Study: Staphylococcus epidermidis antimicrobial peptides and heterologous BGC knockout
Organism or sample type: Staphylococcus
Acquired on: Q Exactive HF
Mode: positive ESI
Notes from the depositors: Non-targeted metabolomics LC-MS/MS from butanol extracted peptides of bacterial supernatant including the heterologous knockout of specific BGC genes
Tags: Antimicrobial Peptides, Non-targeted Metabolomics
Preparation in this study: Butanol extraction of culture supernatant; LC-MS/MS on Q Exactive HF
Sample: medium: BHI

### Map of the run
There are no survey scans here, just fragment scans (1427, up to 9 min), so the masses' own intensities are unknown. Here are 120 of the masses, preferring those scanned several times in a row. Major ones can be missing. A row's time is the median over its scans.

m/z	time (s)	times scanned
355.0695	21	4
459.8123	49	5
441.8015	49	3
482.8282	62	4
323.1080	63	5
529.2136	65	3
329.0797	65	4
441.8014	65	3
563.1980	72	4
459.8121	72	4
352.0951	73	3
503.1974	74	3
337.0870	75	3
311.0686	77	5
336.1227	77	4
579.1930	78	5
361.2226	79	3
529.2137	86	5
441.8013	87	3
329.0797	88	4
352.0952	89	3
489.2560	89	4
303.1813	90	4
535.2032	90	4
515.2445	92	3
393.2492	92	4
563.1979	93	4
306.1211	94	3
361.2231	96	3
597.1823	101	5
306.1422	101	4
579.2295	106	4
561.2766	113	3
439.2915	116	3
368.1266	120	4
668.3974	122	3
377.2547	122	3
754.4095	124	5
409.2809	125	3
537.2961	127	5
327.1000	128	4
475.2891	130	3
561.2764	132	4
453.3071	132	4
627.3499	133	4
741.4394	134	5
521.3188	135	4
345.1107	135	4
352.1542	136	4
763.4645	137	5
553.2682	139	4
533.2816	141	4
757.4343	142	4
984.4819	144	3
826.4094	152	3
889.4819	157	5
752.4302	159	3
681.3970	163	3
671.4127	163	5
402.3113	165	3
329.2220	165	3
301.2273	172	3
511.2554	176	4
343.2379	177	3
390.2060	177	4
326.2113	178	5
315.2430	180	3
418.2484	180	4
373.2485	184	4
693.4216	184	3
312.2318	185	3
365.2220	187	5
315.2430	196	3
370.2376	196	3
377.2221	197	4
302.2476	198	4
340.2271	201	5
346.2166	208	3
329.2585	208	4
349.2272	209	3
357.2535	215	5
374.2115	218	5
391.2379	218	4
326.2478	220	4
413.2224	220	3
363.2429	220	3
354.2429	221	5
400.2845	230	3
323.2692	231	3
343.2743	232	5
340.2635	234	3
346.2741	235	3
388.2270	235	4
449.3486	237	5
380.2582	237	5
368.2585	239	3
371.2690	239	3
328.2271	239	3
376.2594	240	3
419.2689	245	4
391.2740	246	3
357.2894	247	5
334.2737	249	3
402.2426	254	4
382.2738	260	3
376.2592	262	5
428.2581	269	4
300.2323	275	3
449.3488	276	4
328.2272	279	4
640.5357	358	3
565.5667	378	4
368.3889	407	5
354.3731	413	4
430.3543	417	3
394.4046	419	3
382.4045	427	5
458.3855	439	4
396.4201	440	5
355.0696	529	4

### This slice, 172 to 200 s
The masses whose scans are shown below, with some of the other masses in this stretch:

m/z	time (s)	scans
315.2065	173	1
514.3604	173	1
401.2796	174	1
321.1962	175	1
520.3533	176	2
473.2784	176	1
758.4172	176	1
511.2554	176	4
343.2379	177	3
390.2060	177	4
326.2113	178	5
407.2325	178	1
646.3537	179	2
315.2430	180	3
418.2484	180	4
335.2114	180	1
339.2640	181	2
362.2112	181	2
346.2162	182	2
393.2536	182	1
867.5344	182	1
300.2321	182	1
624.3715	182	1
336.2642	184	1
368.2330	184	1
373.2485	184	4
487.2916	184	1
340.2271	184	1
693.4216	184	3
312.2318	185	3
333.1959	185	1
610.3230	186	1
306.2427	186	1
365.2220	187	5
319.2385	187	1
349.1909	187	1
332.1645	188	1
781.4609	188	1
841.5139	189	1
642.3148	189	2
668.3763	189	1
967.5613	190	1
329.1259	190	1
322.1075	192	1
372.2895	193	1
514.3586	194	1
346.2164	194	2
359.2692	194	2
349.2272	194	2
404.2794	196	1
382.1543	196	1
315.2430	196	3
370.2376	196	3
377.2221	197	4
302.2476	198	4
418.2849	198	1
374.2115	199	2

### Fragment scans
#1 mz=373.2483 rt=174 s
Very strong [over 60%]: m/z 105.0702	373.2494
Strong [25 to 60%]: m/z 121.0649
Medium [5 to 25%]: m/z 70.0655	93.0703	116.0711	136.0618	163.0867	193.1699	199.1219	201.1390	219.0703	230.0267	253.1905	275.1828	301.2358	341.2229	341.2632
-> Best ion formula, uncertain: C22H33N2O3+.
Peaks: 70.0655 C4H8N+; 93.0703 C7H9+; 105.0702 C8H9+; 116.0711 C5H10NO2+; 121.0649 C8H9O+; 163.0867 C9H11N2O+; 193.1699 C12H21N2+; 201.1390 C13H17N2+; 341.2229 C21H29N2O2+; 373.2494 C22H33N2O3+ precursor

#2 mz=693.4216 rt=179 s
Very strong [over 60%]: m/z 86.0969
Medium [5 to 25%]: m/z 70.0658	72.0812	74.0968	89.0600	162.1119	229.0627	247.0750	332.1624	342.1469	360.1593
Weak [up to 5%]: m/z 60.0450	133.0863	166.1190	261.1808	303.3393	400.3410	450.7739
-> Small ions: 89.0600 C4H9O2+, 86.0969 C5H12N+, 74.0968 C4H12N+, 72.0812 C4H10N+, 70.0658 C4H8N+. Possible markers: 86.0969 (leucine or isoleucine immonium).

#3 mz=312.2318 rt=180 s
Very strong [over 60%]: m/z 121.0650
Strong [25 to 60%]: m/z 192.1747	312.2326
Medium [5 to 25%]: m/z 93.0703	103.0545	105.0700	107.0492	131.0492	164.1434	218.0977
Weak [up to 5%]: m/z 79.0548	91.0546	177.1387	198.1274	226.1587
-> C21H30NO+; most likely C21H29NO as [M+H]+. No structure assigned.
Peaks: 91.0546 C7H7+; 93.0703 C7H9+; 103.0545 C8H7+; 105.0700 C8H9+; 107.0492 C7H7O+; 121.0650 C8H9O+; 131.0492 C9H7O+; 164.1434 C11H18N+; 192.1747 C13H22N+; 312.2326 C21H30NO+ precursor

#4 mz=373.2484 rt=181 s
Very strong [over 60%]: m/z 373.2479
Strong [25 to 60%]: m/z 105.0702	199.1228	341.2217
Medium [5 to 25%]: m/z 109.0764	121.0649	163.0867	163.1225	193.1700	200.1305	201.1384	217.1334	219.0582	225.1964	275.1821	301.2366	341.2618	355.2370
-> Best ion formula, uncertain: C22H33N2O3+.
Peaks: 105.0702 C8H9+; 109.0764 C6H9N2+; 121.0649 C8H9O+; 163.0867 C9H11N2O+; 163.1225 C10H15N2+; 193.1700 C12H21N2+; 199.1228 C13H15N2+; 200.1305 C13H16N2+•; 201.1384 C13H17N2+; 217.1334 C13H17N2O+; 225.1964 C13H25N2O+; 373.2479 C22H33N2O3+ precursor

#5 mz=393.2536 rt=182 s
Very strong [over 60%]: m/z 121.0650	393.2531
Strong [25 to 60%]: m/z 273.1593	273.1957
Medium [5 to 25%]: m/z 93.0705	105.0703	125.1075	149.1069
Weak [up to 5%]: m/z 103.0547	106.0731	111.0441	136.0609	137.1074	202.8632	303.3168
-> C25H33N2O2+; most likely C25H32N2O2 as [M+H]+. No structure assigned.
Peaks: 93.0705 C7H9+; 103.0547 C8H7+; 105.0703 C8H9+; 111.0441 C6H7O2+; 121.0650 C8H9O+; 125.1075 C7H13N2+; 149.1069 C9H13N2+; 393.2531 C25H33N2O2+ precursor

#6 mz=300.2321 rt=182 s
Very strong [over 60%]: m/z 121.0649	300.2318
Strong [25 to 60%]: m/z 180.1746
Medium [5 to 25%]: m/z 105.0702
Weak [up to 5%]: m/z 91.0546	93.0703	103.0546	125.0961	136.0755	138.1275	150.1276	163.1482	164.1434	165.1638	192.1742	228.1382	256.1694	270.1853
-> Ion formula C20H30NO+; adduct and structure open.
Peaks: 93.0703 C7H9+; 105.0702 C8H9+; 121.0649 C8H9O+; 125.0961 C8H13O+; 150.1276 C10H16N+; 164.1434 C11H18N+; 180.1746 C12H22N+; 228.1382 C15H18NO+; 270.1853 C18H24NO+; 300.2318 C20H30NO+ precursor

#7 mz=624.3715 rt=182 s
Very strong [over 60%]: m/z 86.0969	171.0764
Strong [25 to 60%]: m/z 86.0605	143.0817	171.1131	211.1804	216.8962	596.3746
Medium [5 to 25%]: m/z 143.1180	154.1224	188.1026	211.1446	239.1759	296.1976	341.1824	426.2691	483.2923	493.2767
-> Small ions: 171.1131 C8H15N2O2+, 171.0764 C7H11N2O3+, 143.1180 C7H15N2O+, 143.0817 C6H11N2O2+, 86.0969 C5H12N+, 86.0605 C4H8NO+. Possible markers: 86.0969 (leucine or isoleucine immonium).

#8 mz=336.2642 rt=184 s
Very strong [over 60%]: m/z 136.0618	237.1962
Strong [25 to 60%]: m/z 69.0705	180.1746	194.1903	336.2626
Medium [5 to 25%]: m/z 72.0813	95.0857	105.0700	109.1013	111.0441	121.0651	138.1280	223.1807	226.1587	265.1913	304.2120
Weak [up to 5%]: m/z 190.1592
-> Small ions: 138.1280 C9H16N+, 136.0618 C5H6N5+, 121.0651 C8H9O+, 111.0441 C6H7O2+, 109.1013 C8H13+, 105.0700 C8H9+, 95.0857 C7H11+, 72.0813 C4H10N+, 69.0705 C5H9+. Possible markers: 136.0618 (protonated adenine).

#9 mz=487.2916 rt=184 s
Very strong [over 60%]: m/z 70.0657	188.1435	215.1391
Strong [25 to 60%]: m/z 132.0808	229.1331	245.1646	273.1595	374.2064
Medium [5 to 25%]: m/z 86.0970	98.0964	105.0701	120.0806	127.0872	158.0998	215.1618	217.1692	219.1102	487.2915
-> C26H39N4O5+; most likely C26H38N4O5 as [M+H]+. No structure assigned.
Peaks: 70.0657 C4H8N+; 86.0970 C5H12N+; 98.0964 C6H12N+; 105.0701 C8H9+; 120.0806 C8H10N+; 127.0872 C6H11N2O+; 132.0808 C9H10N+; 188.1435 C13H18N+; 215.1391 C10H19N2O3+; 219.1102 C7H15N4O4+; 245.1646 C15H21N2O+; 487.2915 C26H39N4O5+ precursor

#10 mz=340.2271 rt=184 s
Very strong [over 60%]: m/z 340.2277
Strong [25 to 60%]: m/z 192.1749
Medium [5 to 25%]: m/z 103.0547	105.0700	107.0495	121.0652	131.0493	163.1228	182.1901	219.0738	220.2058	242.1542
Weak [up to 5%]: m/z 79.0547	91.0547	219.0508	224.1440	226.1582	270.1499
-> Best ion formula, uncertain: C22H30NO2+.
Peaks: 79.0547 C6H7+; 91.0547 C7H7+; 103.0547 C8H7+; 105.0700 C8H9+; 107.0495 C7H7O+; 121.0652 C8H9O+; 131.0493 C9H7O+; 182.1901 C12H24N+; 192.1749 C13H22N+; 220.2058 C15H26N+; 224.1440 C16H18N+; 242.1542 C16H20NO+; 270.1499 C17H20NO2+; 340.2277 C22H30NO2+ precursor

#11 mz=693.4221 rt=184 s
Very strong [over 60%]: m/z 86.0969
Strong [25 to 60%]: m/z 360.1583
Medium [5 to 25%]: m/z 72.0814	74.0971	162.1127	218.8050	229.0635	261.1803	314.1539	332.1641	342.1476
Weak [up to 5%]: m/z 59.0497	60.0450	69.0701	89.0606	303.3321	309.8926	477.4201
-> Small ions: 162.1127 C7H16NO3+, 86.0969 C5H12N+, 74.0971 C4H12N+, 72.0814 C4H10N+. Possible markers: 86.0969 (leucine or isoleucine immonium).

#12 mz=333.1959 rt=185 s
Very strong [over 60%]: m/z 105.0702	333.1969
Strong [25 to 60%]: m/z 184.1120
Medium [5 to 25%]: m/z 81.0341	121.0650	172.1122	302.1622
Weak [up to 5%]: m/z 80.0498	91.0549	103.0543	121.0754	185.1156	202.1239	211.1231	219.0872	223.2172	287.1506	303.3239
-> Best ion formula, uncertain: C22H25N2O+.
Peaks: 81.0341 C5H5O+; 91.0549 C7H7+; 105.0702 C8H9+; 121.0650 C8H9O+; 172.1122 C12H14N+; 184.1120 C13H14N+; 211.1231 C14H15N2+; 333.1969 C22H25N2O+ precursor

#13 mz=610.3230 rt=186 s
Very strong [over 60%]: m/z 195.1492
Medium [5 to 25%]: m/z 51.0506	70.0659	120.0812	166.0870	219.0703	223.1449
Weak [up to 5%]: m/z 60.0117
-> Best ion formula, uncertain: C32H44N5O7+. This ion alone may not settle the call.
Peaks: 70.0659 C4H8N+; 120.0812 C8H10N+; 166.0870 C9H12NO2+; 195.1492 C11H19N2O+; 223.1449 C12H19N2O2+

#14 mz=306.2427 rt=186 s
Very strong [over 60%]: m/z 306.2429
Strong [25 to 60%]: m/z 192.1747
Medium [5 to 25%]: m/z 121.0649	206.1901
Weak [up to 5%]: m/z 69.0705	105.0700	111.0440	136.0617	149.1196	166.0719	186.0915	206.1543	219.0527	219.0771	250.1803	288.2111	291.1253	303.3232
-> Ion formula C19H32NO2+; adduct and structure open.
Peaks: 69.0705 C5H9+; 105.0700 C8H9+; 111.0440 C6H7O2+; 121.0649 C8H9O+; 192.1747 C13H22N+; 206.1543 C13H20NO+; 206.1901 C14H24N+; 250.1803 C15H24NO2+; 306.2429 C19H32NO2+ precursor

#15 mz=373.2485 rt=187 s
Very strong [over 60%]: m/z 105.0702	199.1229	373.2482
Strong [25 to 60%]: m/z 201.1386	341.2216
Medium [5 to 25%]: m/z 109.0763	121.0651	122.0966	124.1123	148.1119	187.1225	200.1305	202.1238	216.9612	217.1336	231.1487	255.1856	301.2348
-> Best ion formula, uncertain: C22H33N2O3+.
Peaks: 105.0702 C8H9+; 109.0763 C6H9N2+; 121.0651 C8H9O+; 122.0966 C8H12N+; 124.1123 C8H14N+; 148.1119 C10H14N+; 187.1225 C12H15N2+; 199.1229 C13H15N2+; 200.1305 C13H16N2+•; 201.1386 C13H17N2+; 202.1238 C13H16NO+; 217.1336 C13H17N2O+; 255.1856 C17H23N2+; 373.2482 C22H33N2O3+ precursor

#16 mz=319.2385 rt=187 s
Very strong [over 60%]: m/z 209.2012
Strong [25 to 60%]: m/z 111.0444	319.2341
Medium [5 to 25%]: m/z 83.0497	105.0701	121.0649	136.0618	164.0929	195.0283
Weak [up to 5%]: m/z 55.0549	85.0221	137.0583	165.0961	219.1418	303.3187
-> Best ion formula, uncertain: C19H31N2O2+. This ion alone may not settle the call.
Peaks: 55.0549 C4H7+; 83.0497 C5H7O+; 105.0701 C8H9+; 111.0444 C6H7O2+; 121.0649 C8H9O+; 209.2012 C13H25N2+

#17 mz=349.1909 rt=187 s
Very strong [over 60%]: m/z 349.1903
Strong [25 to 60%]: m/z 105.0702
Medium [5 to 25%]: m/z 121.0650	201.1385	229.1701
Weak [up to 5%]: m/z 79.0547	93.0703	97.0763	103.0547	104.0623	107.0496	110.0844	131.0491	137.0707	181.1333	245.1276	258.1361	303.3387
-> Best ion formula, uncertain: C22H25N2O2+.
Peaks: 93.0703 C7H9+; 97.0763 C5H9N2+; 103.0547 C8H7+; 105.0702 C8H9+; 107.0496 C7H7O+; 121.0650 C8H9O+; 131.0491 C9H7O+; 137.0707 C7H9N2O+; 181.1333 C10H17N2O+; 201.1385 C13H17N2+; 229.1701 C15H21N2+; 349.1903 C22H25N2O2+ precursor

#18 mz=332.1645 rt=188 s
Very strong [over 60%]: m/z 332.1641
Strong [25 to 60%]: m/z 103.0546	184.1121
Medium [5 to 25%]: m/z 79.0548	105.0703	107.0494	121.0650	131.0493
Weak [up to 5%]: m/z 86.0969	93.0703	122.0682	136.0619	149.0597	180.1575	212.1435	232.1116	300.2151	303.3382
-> C22H22NO2+; most likely C22H22NO2 as [M]+. No structure assigned.
Peaks: 79.0548 C6H7+; 103.0546 C8H7+; 105.0703 C8H9+; 107.0494 C7H7O+; 121.0650 C8H9O+; 131.0493 C9H7O+; 184.1121 C13H14N+; 212.1435 C15H18N+; 332.1641 C22H22NO2+ precursor

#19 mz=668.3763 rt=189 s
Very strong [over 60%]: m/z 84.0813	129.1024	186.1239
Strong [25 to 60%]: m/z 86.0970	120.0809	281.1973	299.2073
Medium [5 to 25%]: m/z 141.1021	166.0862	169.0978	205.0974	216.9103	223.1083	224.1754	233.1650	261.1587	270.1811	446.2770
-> C34H50N7O7+; most likely C34H49N7O7 as [M+H]+. No structure assigned.
Peaks: 84.0813 C5H10N+; 86.0970 C5H12N+; 120.0809 C8H10N+; 129.1024 C6H13N2O+; 141.1021 C7H13N2O+; 166.0862 C9H12NO2+; 169.0978 C8H13N2O2+; 186.1239 C8H16N3O2+; 205.0974 C11H13N2O2+; 223.1083 C11H15N2O3+; 233.1650 C14H21N2O+; 270.1811 C13H24N3O3+; 299.2073 C12H25N7O2+•; 446.2770 C23H36N5O4+

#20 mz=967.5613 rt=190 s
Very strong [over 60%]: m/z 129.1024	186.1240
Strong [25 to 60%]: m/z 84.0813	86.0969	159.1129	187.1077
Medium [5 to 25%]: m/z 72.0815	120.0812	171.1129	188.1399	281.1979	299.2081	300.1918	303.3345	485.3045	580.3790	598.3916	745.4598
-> Small ions: 171.1129 C8H15N2O2+, 159.1129 C7H15N2O2+, 129.1024 C6H13N2O+, 120.0812 C8H10N+, 86.0969 C5H12N+, 84.0813 C5H10N+. Possible markers: 86.0969 (leucine or isoleucine immonium), 84.0813 (lysine or pipecolate immonium).

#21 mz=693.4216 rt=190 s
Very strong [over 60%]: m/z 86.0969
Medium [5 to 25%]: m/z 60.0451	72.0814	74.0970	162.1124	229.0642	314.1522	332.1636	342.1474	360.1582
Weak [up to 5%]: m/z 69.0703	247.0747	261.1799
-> Small ions: 86.0969 C5H12N+, 74.0970 C4H12N+, 72.0814 C4H10N+. Possible markers: 86.0969 (leucine or isoleucine immonium).

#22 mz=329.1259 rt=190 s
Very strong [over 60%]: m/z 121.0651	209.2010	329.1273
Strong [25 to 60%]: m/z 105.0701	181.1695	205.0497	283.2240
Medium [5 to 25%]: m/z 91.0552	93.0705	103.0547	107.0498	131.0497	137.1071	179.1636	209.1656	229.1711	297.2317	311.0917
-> Small ions: 121.0651 C8H9O+, 107.0498 C7H7O+, 105.0701 C8H9+, 103.0547 C8H7+, 93.0705 C7H9+.

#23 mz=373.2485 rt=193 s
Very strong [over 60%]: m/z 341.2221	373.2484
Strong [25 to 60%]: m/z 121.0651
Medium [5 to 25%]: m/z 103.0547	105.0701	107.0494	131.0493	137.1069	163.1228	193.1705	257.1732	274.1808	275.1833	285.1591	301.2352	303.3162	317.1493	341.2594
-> Best ion formula, uncertain: C22H33N2O3+. A better scan would help confirm this.

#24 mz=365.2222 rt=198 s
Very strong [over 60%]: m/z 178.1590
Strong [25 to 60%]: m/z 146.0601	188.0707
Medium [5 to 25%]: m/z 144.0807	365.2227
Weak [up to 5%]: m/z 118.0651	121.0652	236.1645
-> Ion formula C23H29N2O2+; adduct and structure open.
Peaks: 144.0807 C10H10N+; 146.0601 C9H8NO+; 178.1590 C12H20N+; 188.0707 C11H10NO2+; 365.2227 C23H29N2O2+ precursor

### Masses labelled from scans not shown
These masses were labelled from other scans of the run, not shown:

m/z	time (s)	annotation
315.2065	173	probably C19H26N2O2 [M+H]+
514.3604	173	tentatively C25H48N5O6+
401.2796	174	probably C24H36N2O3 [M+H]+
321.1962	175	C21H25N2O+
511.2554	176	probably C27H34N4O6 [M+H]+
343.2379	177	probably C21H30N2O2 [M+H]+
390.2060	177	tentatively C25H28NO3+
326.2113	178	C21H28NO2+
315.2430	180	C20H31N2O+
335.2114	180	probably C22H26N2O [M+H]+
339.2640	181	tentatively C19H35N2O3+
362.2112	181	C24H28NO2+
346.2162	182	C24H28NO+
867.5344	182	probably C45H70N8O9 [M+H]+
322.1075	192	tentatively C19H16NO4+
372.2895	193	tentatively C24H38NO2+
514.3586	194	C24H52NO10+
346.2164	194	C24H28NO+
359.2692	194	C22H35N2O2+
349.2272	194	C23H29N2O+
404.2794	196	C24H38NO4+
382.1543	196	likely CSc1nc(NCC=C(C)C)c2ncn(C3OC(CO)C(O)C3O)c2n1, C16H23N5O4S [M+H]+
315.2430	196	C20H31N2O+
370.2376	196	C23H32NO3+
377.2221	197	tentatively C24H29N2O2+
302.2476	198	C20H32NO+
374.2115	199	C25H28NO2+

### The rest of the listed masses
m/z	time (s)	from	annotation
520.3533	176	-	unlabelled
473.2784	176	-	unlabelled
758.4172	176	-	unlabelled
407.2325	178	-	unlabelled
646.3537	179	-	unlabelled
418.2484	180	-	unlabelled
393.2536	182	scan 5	probably C25H32N2O2 [M+H]+
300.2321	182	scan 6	C20H30NO+
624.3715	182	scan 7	unlabelled
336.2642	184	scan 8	unlabelled
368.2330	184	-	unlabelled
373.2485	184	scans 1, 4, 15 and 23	tentatively C22H33N2O3+
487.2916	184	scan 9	probably C26H38N4O5 [M+H]+
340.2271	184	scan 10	tentatively C22H30NO2+
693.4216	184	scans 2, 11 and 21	unlabelled
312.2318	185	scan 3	probably C21H29NO [M+H]+
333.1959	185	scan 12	tentatively C22H25N2O+
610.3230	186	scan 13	tentatively C32H44N5O7+
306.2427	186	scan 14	C19H32NO2+
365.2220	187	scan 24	C23H29N2O2+
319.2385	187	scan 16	tentatively C19H31N2O2+
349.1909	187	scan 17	tentatively C22H25N2O2+
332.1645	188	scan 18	probably C22H22NO2 [M]+
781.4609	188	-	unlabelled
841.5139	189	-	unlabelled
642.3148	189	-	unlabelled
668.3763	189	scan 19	probably C34H49N7O7 [M+H]+
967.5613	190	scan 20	unlabelled
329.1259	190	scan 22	unlabelled
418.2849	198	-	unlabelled